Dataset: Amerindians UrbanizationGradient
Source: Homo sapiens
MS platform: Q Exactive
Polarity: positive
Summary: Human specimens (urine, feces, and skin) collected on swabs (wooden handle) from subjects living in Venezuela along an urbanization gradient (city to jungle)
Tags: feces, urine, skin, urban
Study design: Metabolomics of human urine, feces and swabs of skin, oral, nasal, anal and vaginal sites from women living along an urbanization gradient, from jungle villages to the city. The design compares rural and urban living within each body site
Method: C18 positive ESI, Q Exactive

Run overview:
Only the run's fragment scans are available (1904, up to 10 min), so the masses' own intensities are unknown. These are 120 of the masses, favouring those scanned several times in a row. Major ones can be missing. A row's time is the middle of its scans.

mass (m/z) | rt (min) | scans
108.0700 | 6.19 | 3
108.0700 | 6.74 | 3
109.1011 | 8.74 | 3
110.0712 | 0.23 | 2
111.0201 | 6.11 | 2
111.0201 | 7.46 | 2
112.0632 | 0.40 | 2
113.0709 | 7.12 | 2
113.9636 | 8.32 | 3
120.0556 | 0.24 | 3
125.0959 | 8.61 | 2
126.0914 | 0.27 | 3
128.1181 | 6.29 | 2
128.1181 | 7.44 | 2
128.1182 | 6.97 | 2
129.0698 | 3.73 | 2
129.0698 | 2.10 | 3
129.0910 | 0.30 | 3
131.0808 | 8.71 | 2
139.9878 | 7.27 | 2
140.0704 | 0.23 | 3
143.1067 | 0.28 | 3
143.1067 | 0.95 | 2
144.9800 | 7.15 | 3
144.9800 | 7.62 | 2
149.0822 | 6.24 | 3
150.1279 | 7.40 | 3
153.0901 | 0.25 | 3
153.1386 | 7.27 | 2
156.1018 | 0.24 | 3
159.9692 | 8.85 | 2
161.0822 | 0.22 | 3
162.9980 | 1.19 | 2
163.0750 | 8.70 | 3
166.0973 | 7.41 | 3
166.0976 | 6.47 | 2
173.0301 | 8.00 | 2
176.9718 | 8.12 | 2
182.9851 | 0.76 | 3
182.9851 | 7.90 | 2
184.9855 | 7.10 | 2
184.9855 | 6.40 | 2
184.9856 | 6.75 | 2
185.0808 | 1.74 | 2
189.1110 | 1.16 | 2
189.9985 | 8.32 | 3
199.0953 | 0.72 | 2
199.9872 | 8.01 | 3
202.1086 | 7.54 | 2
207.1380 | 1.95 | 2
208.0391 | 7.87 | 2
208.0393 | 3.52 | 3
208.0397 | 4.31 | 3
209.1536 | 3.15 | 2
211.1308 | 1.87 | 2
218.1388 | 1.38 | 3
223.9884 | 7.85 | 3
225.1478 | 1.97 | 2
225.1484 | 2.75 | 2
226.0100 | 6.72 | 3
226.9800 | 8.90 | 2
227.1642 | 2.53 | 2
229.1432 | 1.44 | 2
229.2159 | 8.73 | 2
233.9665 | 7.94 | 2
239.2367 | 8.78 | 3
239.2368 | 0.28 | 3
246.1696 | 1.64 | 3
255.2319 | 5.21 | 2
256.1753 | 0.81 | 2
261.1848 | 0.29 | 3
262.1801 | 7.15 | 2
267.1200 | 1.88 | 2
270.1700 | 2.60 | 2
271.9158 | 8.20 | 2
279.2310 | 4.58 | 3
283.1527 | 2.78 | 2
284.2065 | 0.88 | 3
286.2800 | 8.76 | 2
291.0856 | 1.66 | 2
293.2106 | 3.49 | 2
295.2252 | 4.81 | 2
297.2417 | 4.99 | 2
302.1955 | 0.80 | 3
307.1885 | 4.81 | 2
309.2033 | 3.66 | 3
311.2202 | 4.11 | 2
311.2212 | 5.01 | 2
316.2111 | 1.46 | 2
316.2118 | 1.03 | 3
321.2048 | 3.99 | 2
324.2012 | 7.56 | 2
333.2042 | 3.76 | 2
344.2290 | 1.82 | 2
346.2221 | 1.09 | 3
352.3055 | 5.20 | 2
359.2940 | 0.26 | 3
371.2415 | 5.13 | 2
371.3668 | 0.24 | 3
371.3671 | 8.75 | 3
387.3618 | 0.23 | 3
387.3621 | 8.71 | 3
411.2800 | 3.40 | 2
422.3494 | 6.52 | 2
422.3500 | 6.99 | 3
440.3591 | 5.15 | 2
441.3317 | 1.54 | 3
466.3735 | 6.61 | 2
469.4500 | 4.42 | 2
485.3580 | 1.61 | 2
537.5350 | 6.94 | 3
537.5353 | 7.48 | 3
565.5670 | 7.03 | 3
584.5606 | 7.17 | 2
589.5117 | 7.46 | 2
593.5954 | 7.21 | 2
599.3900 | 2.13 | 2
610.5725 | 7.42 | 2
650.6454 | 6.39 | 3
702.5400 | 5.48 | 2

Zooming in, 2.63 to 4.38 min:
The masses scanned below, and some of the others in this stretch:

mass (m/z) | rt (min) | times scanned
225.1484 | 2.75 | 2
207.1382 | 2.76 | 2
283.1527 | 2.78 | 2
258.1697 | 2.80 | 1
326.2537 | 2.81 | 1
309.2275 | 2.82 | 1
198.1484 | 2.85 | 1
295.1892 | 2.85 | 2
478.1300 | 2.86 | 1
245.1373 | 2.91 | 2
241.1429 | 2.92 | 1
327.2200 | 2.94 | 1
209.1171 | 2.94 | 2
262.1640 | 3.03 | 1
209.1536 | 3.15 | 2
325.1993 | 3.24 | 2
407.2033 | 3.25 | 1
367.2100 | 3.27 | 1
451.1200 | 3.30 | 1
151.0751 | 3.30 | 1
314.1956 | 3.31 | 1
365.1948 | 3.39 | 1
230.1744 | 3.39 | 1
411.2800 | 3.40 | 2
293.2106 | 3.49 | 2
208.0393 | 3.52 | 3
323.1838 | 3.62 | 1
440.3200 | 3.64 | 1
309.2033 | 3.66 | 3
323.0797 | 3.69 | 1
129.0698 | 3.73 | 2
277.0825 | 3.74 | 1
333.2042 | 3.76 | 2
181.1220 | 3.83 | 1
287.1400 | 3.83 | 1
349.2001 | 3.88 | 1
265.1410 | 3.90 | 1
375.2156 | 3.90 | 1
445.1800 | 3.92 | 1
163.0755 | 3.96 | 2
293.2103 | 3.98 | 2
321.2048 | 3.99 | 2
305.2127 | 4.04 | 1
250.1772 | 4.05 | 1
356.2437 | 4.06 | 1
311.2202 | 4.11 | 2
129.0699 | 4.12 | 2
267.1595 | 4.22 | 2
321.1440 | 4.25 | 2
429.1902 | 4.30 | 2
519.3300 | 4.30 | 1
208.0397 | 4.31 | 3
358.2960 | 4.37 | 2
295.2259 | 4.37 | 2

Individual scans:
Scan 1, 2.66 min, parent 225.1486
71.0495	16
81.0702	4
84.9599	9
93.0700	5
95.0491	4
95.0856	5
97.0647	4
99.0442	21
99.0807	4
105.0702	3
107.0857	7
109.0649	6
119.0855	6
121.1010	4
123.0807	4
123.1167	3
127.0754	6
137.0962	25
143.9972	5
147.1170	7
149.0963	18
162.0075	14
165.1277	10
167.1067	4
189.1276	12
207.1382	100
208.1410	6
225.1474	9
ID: Composition C13H21O3+; not identified further.
Peaks:
  225.1474 precursor
  207.1382 C13H19O2+ (loss of H2O)
  189.1276 C13H17O+ (loss of 2 H2O)
  167.1067 C10H15O2+ (loss of C3H6O)
  165.1277 C11H17O+ (loss of C2H4O2)
  149.0963 C10H13O+ (loss of C3H8O2)
  147.1170 C11H15+ (loss of C2H6O3)
  137.0962 C9H13O+ (loss of C4H8O2)
  127.0754 C7H11O2+ (loss of C6H10O)
  123.0807 C8H11O+
  119.0855 C9H11+
  109.0649 C7H9O+
  107.0857 C8H11+
  99.0807 C6H11O+
  99.0442 C5H7O2+
  97.0647 C6H9O+
  95.0856 C7H11+
  95.0491 C6H7O+
  93.0700 C7H9+
  71.0495 C4H7O+

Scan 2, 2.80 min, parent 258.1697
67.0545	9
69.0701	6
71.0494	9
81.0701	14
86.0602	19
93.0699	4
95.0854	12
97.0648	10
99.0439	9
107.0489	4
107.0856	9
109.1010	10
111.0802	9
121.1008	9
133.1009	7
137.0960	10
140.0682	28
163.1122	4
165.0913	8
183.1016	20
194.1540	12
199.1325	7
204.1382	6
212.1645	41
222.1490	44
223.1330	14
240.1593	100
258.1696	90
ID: Likely formula C13H23NO4 ([M+H]+, ion C13H24NO4+).
Peaks:
  258.1696 precursor
  240.1593 C13H22NO3+ (loss of H2O)
  223.1330 C13H19O3+ (loss of H2O + NH3)
  222.1490 C13H20NO2+ (loss of 2 H2O)
  212.1645 C12H22NO2+ (loss of CH2O2)
  204.1382 C13H18NO+ (loss of 3 H2O)
  199.1325 C11H19O3+ (loss of C2H5NO)
  194.1540 C12H20NO+ (loss of CH2O2 + H2O)
  183.1016 C10H15O3+ (loss of C3H9NO)
  165.0913 C10H13O2+
  163.1122 C11H15O+
  137.0960 C9H13O+
  133.1009 C10H13+
  111.0802 C7H11O+
  109.1010 C8H13+
  107.0856 C8H11+
  99.0439 C5H7O2+
  97.0648 C6H9O+
  95.0854 C7H11+
  86.0602 C4H8NO+
  81.0701 C6H9+
  71.0494 C4H7O+
  69.0701 C5H9+
  67.0545 C5H7+

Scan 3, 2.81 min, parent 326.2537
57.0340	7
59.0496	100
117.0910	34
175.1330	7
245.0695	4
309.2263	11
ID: Likely PPG (5), CC(O)COC(C)COC(C)COC(C)COC(C)CO (C15H32O6, [M+NH4]+). Class: Organooxygen compounds.
Structure candidates for C15H32O6 [M+NH4]+, most likely first:
  PPG (5), CC(O)COC(C)COC(C)COC(C)COC(C)CO: 0.70
  OCCCOCCCOCCCOCCCOCCCO: 0.09
  CC(O)COCC(C)OC(C)COCC(C)OC(C)CO: 0.03
  other: 0.18
Peaks:
  309.2263 C15H33O6+ (loss of NH3)
  175.1330 C9H19O3+
  117.0910 C6H13O2+
  59.0496 C3H7O+
  57.0340 C3H5O+

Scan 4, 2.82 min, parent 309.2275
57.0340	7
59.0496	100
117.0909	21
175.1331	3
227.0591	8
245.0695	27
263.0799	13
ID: Comes out with scan 3, and the two masses fit one molecule, C15H32O6, as [M+NH4]+ there and [M+H]+ here. The ion is then C15H33O6+.
Structure candidates for C15H32O6 [M+H]+, most likely first:
  PPG (5), CC(O)COC(C)COC(C)COC(C)COC(C)CO: 0.28
  CC(O)COCC(C)OC(C)COCC(C)OC(C)CO: 0.08
  CC(O)COC(C)COCC(C)OCC(C)OCC(C)O: 0.04
  OCCCOCCCOCCCOCCCOCCCO: 0.03
  other: 0.57
Peaks:
  117.0909 C6H13O2+
  59.0496 C3H7O+
  57.0340 C3H5O+

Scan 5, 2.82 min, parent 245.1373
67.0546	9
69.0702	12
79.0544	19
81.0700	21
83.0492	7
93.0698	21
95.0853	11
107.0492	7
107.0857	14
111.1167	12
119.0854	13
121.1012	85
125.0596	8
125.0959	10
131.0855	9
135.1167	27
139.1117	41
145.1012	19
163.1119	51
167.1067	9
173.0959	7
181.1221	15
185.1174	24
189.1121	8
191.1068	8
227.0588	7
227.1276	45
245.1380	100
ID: Likely formula C12H20O5 ([M+H]+, ion C12H21O5+).
Structure candidates for C12H20O5 [M+H]+, most likely first:
  Pandangolide 1a, CC1CCCCCC(O)C(=O)C(O)CC(=O)O1: 0.09
  6-[5-(carboxymethyl)oxolan-2-yl]hexanoic acid, O=C(O)CCCCCC1CCC(CC(=O)O)O1: 0.05
  O=C(O)CCCCCCCC1OC(=O)CC1O: 0.03
  other: 0.83
Peaks:
  245.1380 precursor
  227.1276 C12H19O4+ (loss of H2O)
  191.1068 C12H15O2+ (loss of 3 H2O)
  189.1121 C9H17O4+ (loss of C3H4O)
  185.1174 C10H17O3+ (loss of C2H4O2)
  181.1221 C11H17O2+ (loss of CH2O2 + H2O)
  173.0959 C12H13O+
  167.1067 C10H15O2+ (loss of C2H6O3)
  163.1119 C11H15O+
  145.1012 C11H13+
  139.1117 C9H15O+
  135.1167 C10H15+
  131.0855 C10H11+
  125.0959 C8H13O+
  125.0596 C7H9O2+
  119.0854 C9H11+
  111.1167 C8H15+
  107.0857 C8H11+
  107.0492 C7H7O+
  95.0853 C7H11+
  93.0698 C7H9+
  83.0492 C5H7O+
  81.0700 C6H9+
  79.0544 C6H7+
  69.0702 C5H9+
  67.0546 C5H7+

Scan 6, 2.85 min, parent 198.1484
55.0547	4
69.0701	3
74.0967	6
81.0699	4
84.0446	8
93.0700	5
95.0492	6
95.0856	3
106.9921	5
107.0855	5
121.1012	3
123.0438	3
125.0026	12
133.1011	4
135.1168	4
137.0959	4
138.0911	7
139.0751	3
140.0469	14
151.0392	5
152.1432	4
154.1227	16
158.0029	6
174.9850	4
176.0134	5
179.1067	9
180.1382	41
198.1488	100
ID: Composition C11H20NO2+; not identified further.
Peaks:
  198.1488 precursor
  180.1382 C11H18NO+ (loss of H2O)
  154.1227 C9H16NO+ (loss of C2H4O)
  152.1432 C10H18N+ (loss of CH2O2)
  139.0751 C8H11O2+ (loss of C3H9N)
  138.0911 C8H12NO+ (loss of C3H8O)
  137.0959 C9H13O+ (loss of C2H7NO)
  135.1168 C10H15+ (loss of CH5NO2)
  133.1011 C10H13+
  107.0855 C8H11+ (loss of C3H9NO2)
  95.0856 C7H11+
  95.0492 C6H7O+
  93.0700 C7H9+
  84.0446 C4H6NO+
  81.0699 C6H9+
  74.0967 C4H12N+
  69.0701 C5H9+
  55.0547 C4H7+

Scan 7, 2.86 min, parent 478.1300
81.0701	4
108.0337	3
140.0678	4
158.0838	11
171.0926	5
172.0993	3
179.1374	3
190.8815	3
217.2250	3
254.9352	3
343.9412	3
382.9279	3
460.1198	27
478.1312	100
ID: Mass differences fit H2O to 460.1198. Small ions: 81.0701 C6H9+.

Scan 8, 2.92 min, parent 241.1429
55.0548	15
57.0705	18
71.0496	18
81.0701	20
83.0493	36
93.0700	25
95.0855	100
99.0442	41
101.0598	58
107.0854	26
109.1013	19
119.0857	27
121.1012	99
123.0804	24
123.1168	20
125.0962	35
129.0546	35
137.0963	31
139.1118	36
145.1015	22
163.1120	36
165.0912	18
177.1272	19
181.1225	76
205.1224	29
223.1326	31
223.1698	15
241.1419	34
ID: Composition C13H21O4+; not identified further.
Peaks:
  241.1419 precursor
  223.1326 C13H19O3+ (loss of H2O)
  205.1224 C13H17O2+ (loss of 2 H2O)
  181.1225 C11H17O2+ (loss of C2H4O2)
  177.1272 C12H17O+ (loss of CH2O2 + H2O)
  165.0912 C10H13O2+ (loss of C3H8O2)
  163.1120 C11H15O+ (loss of C2H6O3)
  145.1015 C11H13+
  139.1118 C9H15O+
  137.0963 C9H13O+
  129.0546 C6H9O3+
  125.0962 C8H13O+
  123.1168 C9H15+
  123.0804 C8H11O+
  119.0857 C9H11+
  109.1013 C8H13+
  107.0854 C8H11+
  101.0598 C5H9O2+
  99.0442 C5H7O2+
  95.0855 C7H11+
  93.0700 C7H9+
  83.0493 C5H7O+
  81.0701 C6H9+
  71.0496 C4H7O+
  57.0705 C4H9+
  55.0548 C4H7+

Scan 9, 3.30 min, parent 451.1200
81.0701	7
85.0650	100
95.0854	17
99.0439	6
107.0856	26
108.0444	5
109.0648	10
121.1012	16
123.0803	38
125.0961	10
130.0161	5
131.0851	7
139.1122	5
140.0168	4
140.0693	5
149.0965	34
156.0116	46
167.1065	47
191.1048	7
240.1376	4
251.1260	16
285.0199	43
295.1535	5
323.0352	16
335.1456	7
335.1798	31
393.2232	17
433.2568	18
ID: Small ions: 131.0851 C10H11+, 107.0856 C8H11+, 95.0854 C7H11+, 81.0701 C6H9+.

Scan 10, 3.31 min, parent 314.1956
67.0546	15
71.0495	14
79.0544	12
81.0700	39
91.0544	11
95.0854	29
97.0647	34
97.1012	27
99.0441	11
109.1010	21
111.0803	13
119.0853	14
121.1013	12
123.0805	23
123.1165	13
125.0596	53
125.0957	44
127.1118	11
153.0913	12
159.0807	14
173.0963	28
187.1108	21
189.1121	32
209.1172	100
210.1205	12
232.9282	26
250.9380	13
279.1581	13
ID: Ion formula probably C16H28NO5+.
Peaks:
  279.1581 C16H23O4+ (loss of H2O + NH3)
  209.1172 C12H17O3+
  189.1121 C9H17O4+
  187.1108 C13H15O+
  159.0807 C11H11O+
  153.0913 C9H13O2+
  127.1118 C8H15O+
  125.0957 C8H13O+
  125.0596 C7H9O2+
  123.1165 C9H15+
  123.0805 C8H11O+
  119.0853 C9H11+
  111.0803 C7H11O+
  109.1010 C8H13+
  99.0441 C5H7O2+
  97.1012 C7H13+
  97.0647 C6H9O+
  95.0854 C7H11+
  91.0544 C7H7+
  81.0700 C6H9+
  79.0544 C6H7+
  71.0495 C4H7O+
  67.0546 C5H7+

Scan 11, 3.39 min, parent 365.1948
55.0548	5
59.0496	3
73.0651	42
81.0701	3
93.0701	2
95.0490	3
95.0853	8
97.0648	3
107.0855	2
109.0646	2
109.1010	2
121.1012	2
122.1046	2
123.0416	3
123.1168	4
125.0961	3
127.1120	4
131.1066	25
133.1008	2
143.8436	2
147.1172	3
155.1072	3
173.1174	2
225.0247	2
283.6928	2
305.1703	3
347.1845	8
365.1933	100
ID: Ion formula probably C20H29O6+.
Peaks:
  365.1933 precursor
  347.1845 C20H27O5+ (loss of H2O)
  173.1174 C9H17O3+
  155.1072 C9H15O2+
  147.1172 C11H15+
  133.1008 C10H13+
  131.1066 C7H15O2+
  127.1120 C8H15O+
  125.0961 C8H13O+
  123.1168 C9H15+
  109.1010 C8H13+
  109.0646 C7H9O+
  107.0855 C8H11+
  97.0648 C6H9O+
  95.0853 C7H11+
  95.0490 C6H7O+
  93.0701 C7H9+
  81.0701 C6H9+
  73.0651 C4H9O+
  59.0496 C3H7O+
  55.0548 C4H7+

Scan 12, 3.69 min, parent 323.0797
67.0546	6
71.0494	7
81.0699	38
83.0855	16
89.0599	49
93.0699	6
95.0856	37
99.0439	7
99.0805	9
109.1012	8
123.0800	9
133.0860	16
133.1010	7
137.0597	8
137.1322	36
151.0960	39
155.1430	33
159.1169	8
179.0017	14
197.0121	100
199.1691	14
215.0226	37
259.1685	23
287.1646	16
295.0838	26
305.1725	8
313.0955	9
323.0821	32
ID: Candidate ion formulas, none certain: C12H19O8S+, score 0.08. Mass differences fit CO to 295.0838. Small ions: 159.1169 C12H15+, 137.1322 C10H17+, 133.1010 C10H13+, 109.1012 C8H13+, 95.0856 C7H11+, 93.0699 C7H9+, 89.0599 C4H9O2+, 83.0855 C6H11+, 81.0699 C6H9+, 67.0546 C5H7+. Possible markers: 89.0599 (polyethylene glycol unit).

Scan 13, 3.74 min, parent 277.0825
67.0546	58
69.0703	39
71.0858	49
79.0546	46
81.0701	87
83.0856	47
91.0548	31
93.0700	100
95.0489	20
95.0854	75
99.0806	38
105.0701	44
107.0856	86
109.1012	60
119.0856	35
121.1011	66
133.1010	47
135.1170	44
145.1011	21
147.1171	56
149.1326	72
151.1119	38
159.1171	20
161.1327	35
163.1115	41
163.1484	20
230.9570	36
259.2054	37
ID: Candidate ion formulas, none certain: C11H18O6P+, score 0.34. Small ions: 135.1170 C10H15+, 133.1010 C10H13+, 119.0856 C9H11+, 109.1012 C8H13+, 107.0856 C8H11+, 105.0701 C8H9+, 95.0854 C7H11+, 93.0700 C7H9+, 91.0548 C7H7+, 83.0856 C6H11+, 81.0701 C6H9+, 79.0546 C6H7+, 71.0858 C5H11+, 69.0703 C5H9+, 67.0546 C5H7+. Possible markers: 91.0548 (benzyl or tropylium).

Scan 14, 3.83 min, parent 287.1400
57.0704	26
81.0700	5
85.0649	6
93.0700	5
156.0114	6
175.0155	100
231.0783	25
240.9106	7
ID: Likely formula C14H23O4P ([M+H]+, ion C14H24O4P+).
Peaks:
  231.0783 C10H16O4P+ (loss of C4H8)
  175.0155 C6H8O4P+
  93.0700 C7H9+
  85.0649 C5H9O+
  81.0700 C6H9+
  57.0704 C4H9+

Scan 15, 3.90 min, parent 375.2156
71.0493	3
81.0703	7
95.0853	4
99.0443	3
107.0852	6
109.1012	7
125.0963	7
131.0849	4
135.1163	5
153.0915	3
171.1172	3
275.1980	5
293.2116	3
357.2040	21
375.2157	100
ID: Composition C20H32NaO5+; not identified further. Class: Fatty Acyls.
Peaks:
  375.2157 precursor
  357.2040 C20H30NaO4+ (loss of H2O)
  293.2116 C18H29O3+ (loss of C2H3NaO2)
  275.1980 C16H28NaO2+
  171.1172 C13H15+
  153.0915 C9H13O2+
  135.1163 C10H15+
  131.0849 C10H11+
  125.0963 C8H13O+
  109.1012 C8H13+
  107.0852 C8H11+
  99.0443 C5H7O2+
  95.0853 C7H11+
  81.0703 C6H9+
  71.0493 C4H7O+

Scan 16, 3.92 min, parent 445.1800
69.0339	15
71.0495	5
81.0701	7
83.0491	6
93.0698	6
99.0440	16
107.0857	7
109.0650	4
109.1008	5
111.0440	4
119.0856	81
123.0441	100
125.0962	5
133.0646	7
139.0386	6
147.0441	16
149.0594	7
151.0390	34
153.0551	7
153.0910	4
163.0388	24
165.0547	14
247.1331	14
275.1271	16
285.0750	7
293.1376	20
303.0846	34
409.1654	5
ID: Candidate ion formulas, none certain: C19H29N2O10+, score 0.15. Small ions: 119.0856 C9H11+, 107.0857 C8H11+, 93.0698 C7H9+, 81.0701 C6H9+.

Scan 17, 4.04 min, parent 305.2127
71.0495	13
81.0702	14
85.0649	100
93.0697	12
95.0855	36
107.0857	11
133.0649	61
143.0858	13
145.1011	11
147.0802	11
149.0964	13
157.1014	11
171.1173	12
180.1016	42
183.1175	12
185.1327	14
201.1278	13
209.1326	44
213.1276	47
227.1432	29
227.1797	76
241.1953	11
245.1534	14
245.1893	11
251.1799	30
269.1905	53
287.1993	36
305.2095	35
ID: Likely formula C19H28O3 ([M+H]+, ion C19H29O3+).
Peaks:
  305.2095 precursor
  287.1993 C19H27O2+ (loss of H2O)
  269.1905 C19H25O+ (loss of 2 H2O)
  251.1799 C19H23+ (loss of 3 H2O)
  245.1893 C17H25O+ (loss of C2H4O2)
  245.1534 C16H21O2+ (loss of C3H8O)
  241.1953 C18H25+ (loss of CH2O2 + H2O)
  227.1797 C17H23+ (loss of C2H6O3)
  227.1432 C16H19O+
  209.1326 C16H17+
  201.1278 C14H17O+
  185.1327 C14H17+
  171.1173 C13H15+
  157.1014 C12H13+
  149.0964 C10H13O+
  147.0802 C10H11O+
  145.1011 C11H13+
  143.0858 C11H11+
  133.0649 C9H9O+
  107.0857 C8H11+
  95.0855 C7H11+
  93.0697 C7H9+
  85.0649 C5H9O+
  81.0702 C6H9+
  71.0495 C4H7O+

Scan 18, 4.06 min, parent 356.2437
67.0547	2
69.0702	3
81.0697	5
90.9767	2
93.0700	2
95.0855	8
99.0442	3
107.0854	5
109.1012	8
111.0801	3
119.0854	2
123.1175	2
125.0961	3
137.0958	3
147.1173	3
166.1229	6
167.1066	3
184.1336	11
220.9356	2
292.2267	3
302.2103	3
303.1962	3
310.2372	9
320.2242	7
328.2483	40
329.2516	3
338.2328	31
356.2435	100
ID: Composition C19H34NO5+; not identified further.
Peaks:
  356.2435 precursor
  338.2328 C19H32NO4+ (loss of H2O)
  328.2483 C18H34NO4+ (loss of CO)
  320.2242 C19H30NO3+ (loss of 2 H2O)
  310.2372 C18H32NO3+ (loss of CH2O2)
  303.1962 C19H27O3+ (loss of 2 H2O + NH3)
  302.2103 C19H28NO2+ (loss of 3 H2O)
  292.2267 C18H30NO2+ (loss of CH2O2 + H2O)
  184.1336 C10H18NO2+
  167.1066 C10H15O2+
  166.1229 C10H16NO+
  147.1173 C11H15+
  137.0958 C9H13O+
  125.0961 C8H13O+
  123.1175 C9H15+
  119.0854 C9H11+
  111.0801 C7H11O+
  109.1012 C8H13+
  107.0854 C8H11+
  99.0442 C5H7O2+
  95.0855 C7H11+
  93.0700 C7H9+
  81.0697 C6H9+
  69.0702 C5H9+
  67.0547 C5H7+

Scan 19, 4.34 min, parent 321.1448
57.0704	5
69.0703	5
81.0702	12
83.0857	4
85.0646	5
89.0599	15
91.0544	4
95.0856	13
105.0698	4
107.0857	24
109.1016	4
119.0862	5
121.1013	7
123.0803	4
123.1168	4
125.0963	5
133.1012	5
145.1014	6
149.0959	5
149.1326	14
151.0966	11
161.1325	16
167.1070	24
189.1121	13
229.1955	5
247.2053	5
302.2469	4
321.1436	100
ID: Ion formula probably C16H21N2O5+. The call may need more than this one scan.
Peaks:
  321.1436 precursor
  189.1121 C9H17O4+
  167.1070 C10H15O2+
  161.1325 C12H17+
  151.0966 C6H15O4+
  149.1326 C11H17+
  149.0959 C10H13O+
  145.1014 C11H13+
  133.1012 C10H13+
  125.0963 C8H13O+
  123.1168 C9H15+
  123.0803 C8H11O+
  119.0862 C9H11+
  109.1016 C8H13+
  107.0857 C8H11+
  105.0698 C8H9+
  95.0856 C7H11+
  91.0544 C7H7+
  89.0599 C4H9O2+
  85.0646 C5H9O+
  83.0857 C6H11+
  81.0702 C6H9+
  69.0703 C5H9+
  57.0704 C4H9+

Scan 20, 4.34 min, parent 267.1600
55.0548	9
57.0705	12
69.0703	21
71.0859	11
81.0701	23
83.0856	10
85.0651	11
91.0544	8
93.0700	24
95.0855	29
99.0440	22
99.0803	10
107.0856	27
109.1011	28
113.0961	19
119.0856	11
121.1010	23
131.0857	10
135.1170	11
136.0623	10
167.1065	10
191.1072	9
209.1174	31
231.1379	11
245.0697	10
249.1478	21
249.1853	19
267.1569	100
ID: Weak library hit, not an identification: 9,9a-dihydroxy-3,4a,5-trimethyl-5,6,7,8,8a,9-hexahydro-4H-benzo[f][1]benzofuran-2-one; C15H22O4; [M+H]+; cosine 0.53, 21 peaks. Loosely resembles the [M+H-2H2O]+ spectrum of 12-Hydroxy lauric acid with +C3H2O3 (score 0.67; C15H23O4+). Candidate ion formulas, none certain: C15H23O4+, score 0.86. If C15H23O4+: assigned product ions: 249.1478 C15H21O3+, 231.1379 C15H19O2+, 209.1174 C12H17O3+, 191.1072 C12H15O2+, 167.1065 C10H15O2+, 135.1170 C10H15+, 131.0857 C10H11+, 119.0856 C9H11+, 113.0961 C7H13O+, 109.1011 C8H13+, 107.0856 C8H11+, 99.0803 C6H11O+, 99.0440 C5H7O2+, 95.0855 C7H11+, 93.0700 C7H9+, 91.0544 C7H7+, 85.0651 C5H9O+, 83.0856 C6H11+, 81.0701 C6H9+, 71.0859 C5H11+, 69.0703 C5H9+, 57.0705 C4H9+, 55.0548 C4H7+. Mass differences fit 2 H2O to 231.1379, C5H8O4 to 135.1170.

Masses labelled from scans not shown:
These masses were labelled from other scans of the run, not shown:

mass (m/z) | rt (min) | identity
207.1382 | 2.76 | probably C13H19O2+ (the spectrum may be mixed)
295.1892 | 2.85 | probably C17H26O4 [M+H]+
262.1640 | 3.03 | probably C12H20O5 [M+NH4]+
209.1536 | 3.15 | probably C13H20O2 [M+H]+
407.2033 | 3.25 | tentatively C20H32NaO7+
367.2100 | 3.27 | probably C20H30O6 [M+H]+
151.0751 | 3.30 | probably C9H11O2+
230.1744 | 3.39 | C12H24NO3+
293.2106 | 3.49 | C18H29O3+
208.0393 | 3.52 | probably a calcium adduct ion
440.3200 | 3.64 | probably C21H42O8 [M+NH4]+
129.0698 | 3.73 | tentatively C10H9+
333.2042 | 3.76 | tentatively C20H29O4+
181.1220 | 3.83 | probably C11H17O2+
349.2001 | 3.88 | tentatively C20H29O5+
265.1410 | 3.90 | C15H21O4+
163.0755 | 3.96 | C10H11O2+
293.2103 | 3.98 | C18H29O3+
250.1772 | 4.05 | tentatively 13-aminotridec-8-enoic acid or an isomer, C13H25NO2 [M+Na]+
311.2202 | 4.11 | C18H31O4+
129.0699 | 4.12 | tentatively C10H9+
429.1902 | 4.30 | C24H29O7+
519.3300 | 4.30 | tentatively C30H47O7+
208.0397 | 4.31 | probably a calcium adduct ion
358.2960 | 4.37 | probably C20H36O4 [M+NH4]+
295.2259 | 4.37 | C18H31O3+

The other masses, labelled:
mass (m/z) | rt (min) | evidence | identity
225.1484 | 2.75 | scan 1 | C13H21O3+
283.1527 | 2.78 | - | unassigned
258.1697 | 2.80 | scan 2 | probably C13H23NO4 [M+H]+
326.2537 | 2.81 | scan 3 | likely PPG (5), C15H32O6 [M+NH4]+, usually a lab contaminant
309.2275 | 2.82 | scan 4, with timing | probably [M+H]+ of the molecule that gives 326.2537 (likely PPG (5)), usually a lab contaminant
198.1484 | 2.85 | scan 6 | C11H20NO2+
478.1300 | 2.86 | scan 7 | unassigned
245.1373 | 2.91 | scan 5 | probably C12H20O5 [M+H]+
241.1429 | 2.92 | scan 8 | C13H21O4+
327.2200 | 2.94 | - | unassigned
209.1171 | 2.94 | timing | probably [M+H-2H2O]+ of the molecule that gives 245.1373 (C12H20O5)
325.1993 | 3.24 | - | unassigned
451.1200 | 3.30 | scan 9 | unassigned
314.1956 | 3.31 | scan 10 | tentatively C16H28NO5+
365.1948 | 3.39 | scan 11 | tentatively C20H29O6+
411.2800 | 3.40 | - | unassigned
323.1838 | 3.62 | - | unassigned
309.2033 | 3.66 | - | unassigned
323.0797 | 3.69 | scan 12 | unassigned
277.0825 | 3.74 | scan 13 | unassigned
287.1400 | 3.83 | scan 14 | probably C14H23O4P [M+H]+
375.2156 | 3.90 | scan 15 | C20H32NaO5+
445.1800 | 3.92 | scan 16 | unassigned
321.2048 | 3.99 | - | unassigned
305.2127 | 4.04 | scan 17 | probably C19H28O3 [M+H]+
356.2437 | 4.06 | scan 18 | C19H34NO5+
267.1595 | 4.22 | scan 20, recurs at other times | unassigned (perhaps background, or a peak's tail)
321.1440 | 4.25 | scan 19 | tentatively C16H21N2O5+

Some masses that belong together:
- At 2.81 min, 2 masses probably come from one molecule, likely PPG (5) (C15H32O6), usually a lab contaminant: 326.2537 [M+NH4]+ and 309.2275 [M+H]+.
- At 2.91 min, 2 masses probably come from one molecule, C12H20O5: 245.1373 [M+H]+ and 209.1171 [M+H-2H2O]+.